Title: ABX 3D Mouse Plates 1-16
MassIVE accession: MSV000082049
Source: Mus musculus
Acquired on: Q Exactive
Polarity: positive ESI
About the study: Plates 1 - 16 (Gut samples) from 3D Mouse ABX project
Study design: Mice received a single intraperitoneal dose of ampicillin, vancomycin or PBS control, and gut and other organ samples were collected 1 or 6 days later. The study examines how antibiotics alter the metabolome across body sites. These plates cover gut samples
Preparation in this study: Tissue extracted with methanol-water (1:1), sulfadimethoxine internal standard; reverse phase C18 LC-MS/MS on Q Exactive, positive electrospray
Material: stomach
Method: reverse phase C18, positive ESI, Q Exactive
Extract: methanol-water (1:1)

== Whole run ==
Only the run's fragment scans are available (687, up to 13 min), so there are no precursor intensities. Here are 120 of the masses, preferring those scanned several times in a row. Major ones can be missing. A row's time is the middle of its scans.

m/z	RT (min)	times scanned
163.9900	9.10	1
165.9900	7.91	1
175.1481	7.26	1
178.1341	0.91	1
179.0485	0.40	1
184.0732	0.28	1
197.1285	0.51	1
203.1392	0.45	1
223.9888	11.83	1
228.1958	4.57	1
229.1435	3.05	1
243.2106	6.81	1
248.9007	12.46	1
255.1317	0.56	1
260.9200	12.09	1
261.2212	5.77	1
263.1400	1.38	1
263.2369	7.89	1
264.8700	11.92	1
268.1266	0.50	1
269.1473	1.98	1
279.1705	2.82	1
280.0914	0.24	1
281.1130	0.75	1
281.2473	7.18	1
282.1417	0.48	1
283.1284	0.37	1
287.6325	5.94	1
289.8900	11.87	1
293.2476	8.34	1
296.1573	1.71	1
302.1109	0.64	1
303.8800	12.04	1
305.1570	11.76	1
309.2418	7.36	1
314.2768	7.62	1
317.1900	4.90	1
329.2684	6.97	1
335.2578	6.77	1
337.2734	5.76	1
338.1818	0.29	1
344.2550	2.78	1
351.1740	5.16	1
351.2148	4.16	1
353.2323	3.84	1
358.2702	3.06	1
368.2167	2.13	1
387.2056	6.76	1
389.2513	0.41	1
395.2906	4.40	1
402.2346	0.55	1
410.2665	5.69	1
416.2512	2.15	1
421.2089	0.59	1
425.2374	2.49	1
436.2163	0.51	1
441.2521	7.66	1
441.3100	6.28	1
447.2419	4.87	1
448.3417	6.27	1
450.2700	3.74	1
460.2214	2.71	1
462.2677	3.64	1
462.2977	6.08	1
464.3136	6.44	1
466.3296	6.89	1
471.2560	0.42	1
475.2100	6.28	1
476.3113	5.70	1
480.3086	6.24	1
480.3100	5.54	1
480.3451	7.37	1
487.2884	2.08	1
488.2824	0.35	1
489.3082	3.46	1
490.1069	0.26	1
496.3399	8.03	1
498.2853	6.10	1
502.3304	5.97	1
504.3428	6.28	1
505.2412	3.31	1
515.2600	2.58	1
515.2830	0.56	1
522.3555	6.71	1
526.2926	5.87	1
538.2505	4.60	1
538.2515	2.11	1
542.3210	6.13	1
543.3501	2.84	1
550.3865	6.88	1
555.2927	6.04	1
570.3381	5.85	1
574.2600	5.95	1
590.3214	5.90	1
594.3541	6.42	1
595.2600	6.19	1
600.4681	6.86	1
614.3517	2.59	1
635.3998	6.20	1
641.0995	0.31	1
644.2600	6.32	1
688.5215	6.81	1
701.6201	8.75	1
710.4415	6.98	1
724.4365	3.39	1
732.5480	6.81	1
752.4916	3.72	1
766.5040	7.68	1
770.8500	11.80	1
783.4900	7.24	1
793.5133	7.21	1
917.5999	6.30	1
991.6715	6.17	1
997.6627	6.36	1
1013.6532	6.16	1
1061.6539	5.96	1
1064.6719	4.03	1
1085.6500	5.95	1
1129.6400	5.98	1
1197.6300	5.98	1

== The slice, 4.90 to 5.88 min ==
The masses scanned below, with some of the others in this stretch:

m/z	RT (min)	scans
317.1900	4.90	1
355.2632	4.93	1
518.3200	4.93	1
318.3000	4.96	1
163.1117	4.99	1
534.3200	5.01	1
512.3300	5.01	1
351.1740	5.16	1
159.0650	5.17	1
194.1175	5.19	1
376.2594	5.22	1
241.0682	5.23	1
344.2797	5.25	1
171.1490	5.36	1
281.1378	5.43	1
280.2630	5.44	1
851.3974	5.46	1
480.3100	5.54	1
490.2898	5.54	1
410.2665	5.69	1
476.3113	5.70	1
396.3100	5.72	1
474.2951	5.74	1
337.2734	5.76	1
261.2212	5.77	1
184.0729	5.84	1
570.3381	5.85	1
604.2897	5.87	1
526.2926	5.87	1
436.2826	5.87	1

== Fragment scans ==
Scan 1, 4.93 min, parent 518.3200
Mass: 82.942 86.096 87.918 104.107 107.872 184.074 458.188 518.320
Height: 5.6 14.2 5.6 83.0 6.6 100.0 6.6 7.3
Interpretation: By mass alone: 104.107 C5H14NO+, 86.096 C5H12N+. Formula candidates: C24H50NNaO7P+ 0.36. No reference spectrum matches.

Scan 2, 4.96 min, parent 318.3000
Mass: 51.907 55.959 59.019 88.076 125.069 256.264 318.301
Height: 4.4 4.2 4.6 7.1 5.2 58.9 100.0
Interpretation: Tentative composition C18H40NO3+.
Peaks:
- m/z 318.301 precursor
- m/z 256.264 C16H34NO+ (loss of C2H6O2)
- m/z 88.076 C4H10NO+
Possible structures for C18H39NO3 [M+H]+ (probability):
- N,N-bis(3-hydroxypropyl)dodecan-1-amine oxide, CCCCCCCCCCCC[N+]([O-])(CCCO)CCCO, p=0.11
- 2-[bis(2-hydroxyethyl)amino]tetradecan-1-ol, CCCCCCCCCCCCC(CO)N(CCO)CCO, p=0.03
- other, p=0.86

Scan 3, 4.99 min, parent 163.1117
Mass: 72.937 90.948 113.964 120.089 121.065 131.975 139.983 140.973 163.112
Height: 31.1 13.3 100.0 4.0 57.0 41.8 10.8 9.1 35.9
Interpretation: Likely inorganic or metal-containing ion.

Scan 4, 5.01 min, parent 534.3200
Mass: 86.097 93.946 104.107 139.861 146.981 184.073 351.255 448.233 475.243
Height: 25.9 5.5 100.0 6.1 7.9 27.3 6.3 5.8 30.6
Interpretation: A weak lead: LPC 16:0;O, C24H50NO8P, [M+Na]+.
Peaks:
- m/z 475.243 C21H41NaO8P+ (loss of C3H9N)
- m/z 104.107 C5H14NO+
- m/z 86.097 C5H12N+

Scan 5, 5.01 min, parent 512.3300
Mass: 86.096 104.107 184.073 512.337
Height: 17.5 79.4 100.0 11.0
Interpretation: By mass alone: 104.107 C5H14NO+, 86.096 C5H12N+. No formula scored well. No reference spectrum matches.

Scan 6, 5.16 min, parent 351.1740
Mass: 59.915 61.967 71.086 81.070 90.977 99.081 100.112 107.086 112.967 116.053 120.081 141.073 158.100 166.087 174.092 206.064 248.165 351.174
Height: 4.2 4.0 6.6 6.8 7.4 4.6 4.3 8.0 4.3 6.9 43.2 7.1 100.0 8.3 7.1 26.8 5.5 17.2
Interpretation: Formula candidates: C18H27N2O3S+ 0.74. If right, neutral C18H26N2O3S, [M+H]+. If C18H27N2O3S+: peaks explained: 248.165 C15H22NO2+, 206.064 C11H12NOS+, 174.092 C11H12NO+, 166.087 C9H12NO2+, 158.100 C8H16NS+, 141.073 C8H13S+, 120.081 C8H10N+, 116.053 C5H10NS+, 107.086 C8H11+, 100.112 C6H14N+, 99.081 C6H11O+, 81.070 C6H9+, 71.086 C5H11+. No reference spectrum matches.

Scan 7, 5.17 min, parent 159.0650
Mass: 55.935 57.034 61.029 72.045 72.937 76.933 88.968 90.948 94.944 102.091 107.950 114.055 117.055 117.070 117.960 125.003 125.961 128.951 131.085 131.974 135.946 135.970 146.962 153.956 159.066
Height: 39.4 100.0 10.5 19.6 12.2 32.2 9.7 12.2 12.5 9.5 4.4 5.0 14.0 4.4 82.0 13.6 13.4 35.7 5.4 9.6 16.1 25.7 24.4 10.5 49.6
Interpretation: Tentative composition C7H11O4+. May be an in-source fragment.

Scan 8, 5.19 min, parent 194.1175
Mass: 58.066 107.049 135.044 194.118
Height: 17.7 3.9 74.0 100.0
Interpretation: Tentatively (4-carboxyphenyl)methyl-trimethylazanium, C[N+](C)(C)Cc1ccc(C(=O)O)cc1 (C11H16NO2, [M]+).
Peaks:
- m/z 194.118 precursor
- m/z 135.044 C8H7O2+ (loss of C3H9N)
- m/z 107.049 C7H7O+ (loss of C4H9NO)
- m/z 58.066 C3H8N+
Possible structures for C11H16NO2 [M]+ (probability):
- (4-carboxyphenyl)methyl-trimethylazanium, C[N+](C)(C)Cc1ccc(C(=O)O)cc1, p=0.58
- (3-carboxyphenyl)methyl-trimethylazanium, C[N+](C)(C)Cc1cccc(C(=O)O)c1, p=0.06
- other, p=0.36

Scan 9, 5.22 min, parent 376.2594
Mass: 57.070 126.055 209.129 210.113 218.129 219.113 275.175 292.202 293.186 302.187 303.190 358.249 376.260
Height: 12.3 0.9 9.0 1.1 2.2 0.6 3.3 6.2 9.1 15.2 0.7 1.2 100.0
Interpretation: [M+H]+ of C21H33N3O3, probably CC(C)(C)C(=O)Nc1cc(NC(=O)C(C)(C)C)cc(NC(=O)C(C)(C)C)c1. Likely class: Benzene and substituted derivatives.
Peaks:
- m/z 376.260 precursor
- m/z 358.249 C21H32N3O2+ (loss of H2O)
- m/z 302.187 C17H24N3O2+ (loss of C4H10O)
- m/z 293.186 C16H25N2O3+ (loss of C5H9N)
- m/z 292.202 C16H26N3O2+ (*Nc1cc(NC(=O)C(C)(C)C)cc(NC(=O)C(C)(C)C)c1)
- m/z 275.175 C16H23N2O2+ (*c1cc(NC(=O)C(C)(C)C)cc(NC(=O)C(C)(C)C)c1)
- m/z 219.113 C12H15N2O2+
- m/z 218.129 C12H16N3O+
- m/z 210.113 C11H16NO3+
- m/z 209.129 C11H17N2O2+
- m/z 126.055 C6H8NO2+
- m/z 57.070 C4H9+ (*C(C)(C)C)
Possible structures for C21H33N3O3 [M+H]+ (probability):
- CC(C)(C)C(=O)Nc1cc(NC(=O)C(C)(C)C)cc(NC(=O)C(C)(C)C)c1, p=0.76
- other, p=0.24

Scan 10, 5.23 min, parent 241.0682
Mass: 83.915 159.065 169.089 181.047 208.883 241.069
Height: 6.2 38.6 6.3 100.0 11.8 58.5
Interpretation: [M+Na]+ of C9H14O6, probably triacetin, CC(=O)OCC(COC(C)=O)OC(C)=O.
Peaks:
- m/z 241.069 precursor
- m/z 181.047 C7H10NaO4+ (loss of C2H4O2)
- m/z 159.065 C7H11O4+ (loss of C2H3NaO2)
Possible structures for C9H14O6 [M+Na]+ (probability):
- triacetin, CC(=O)OCC(COC(C)=O)OC(C)=O, p=0.89
- other, p=0.11

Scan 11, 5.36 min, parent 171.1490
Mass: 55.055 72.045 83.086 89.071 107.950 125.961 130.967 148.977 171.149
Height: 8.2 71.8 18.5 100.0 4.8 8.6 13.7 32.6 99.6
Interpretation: Tentatively 3-Cyclohexyl-1,1-dimethylurea, CN(C)C(=O)NC1CCCCC1 (C9H18N2O, [M+H]+).
Peaks:
- m/z 171.149 precursor
- m/z 89.071 C3H9N2O+ (loss of C6H10)
- m/z 83.086 C6H11+ (loss of C3H8N2O)
- m/z 72.045 C3H6NO+ (loss of C6H13N)
- m/z 55.055 C4H7+
Possible structures for C9H18N2O [M+H]+ (probability):
- 3-Cyclohexyl-1,1-dimethylurea, CN(C)C(=O)NC1CCCCC1, p=0.58
- other, p=0.42

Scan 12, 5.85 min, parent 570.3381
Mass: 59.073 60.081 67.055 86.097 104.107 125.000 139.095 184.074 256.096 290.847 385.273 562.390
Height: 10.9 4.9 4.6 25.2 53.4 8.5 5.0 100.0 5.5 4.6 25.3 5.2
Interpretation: By mass alone: 104.107 C5H14NO+, 86.097 C5H12N+. Formula candidates: C24H54NNaO10P+ 0.12; C26H53NO10P+ 0.09. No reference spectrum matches.

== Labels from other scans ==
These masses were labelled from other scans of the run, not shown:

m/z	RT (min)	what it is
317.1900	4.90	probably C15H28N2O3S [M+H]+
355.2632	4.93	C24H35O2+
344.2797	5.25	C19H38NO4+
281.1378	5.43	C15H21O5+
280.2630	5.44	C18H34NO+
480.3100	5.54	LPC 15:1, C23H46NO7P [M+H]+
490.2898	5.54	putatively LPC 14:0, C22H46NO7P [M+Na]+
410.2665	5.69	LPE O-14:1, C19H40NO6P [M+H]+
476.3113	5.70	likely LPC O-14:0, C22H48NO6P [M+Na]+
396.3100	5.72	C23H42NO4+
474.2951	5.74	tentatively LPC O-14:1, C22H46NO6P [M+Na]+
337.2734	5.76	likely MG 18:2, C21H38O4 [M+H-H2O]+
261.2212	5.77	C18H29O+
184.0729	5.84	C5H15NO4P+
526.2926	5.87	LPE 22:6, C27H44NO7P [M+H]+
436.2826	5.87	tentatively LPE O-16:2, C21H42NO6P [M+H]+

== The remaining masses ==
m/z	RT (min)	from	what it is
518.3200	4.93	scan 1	unknown
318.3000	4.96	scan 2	tentatively C18H40NO3+
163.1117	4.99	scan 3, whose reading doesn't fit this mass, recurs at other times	unknown (perhaps background, or a peak's tail)
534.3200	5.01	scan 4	tentatively LPC 16:0;O, C24H50NO8P [M+Na]+
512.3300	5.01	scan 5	unknown
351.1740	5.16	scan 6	unknown
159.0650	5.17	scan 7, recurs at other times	tentatively C7H11O4+ (perhaps background, or a peak's tail)
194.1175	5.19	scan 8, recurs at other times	tentatively (4-carboxyphenyl)methyl-trimethylazanium, C11H16NO2 [M]+, usually a lab contaminant (perhaps background, or a peak's tail)
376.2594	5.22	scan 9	likely CC(C)(C)C(=O)Nc1cc(NC(=O)C(C)(C)C)cc(NC(=O)C(C)(C)C)c1, C21H33N3O3 [M+H]+, usually a lab contaminant
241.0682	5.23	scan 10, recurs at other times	likely triacetin, C9H14O6 [M+Na]+ (perhaps background, or a peak's tail)
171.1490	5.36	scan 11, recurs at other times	tentatively 3-Cyclohexyl-1,1-dimethylurea, C9H18N2O [M+H]+ (perhaps background, or a peak's tail)
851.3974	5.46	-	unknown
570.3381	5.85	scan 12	unknown
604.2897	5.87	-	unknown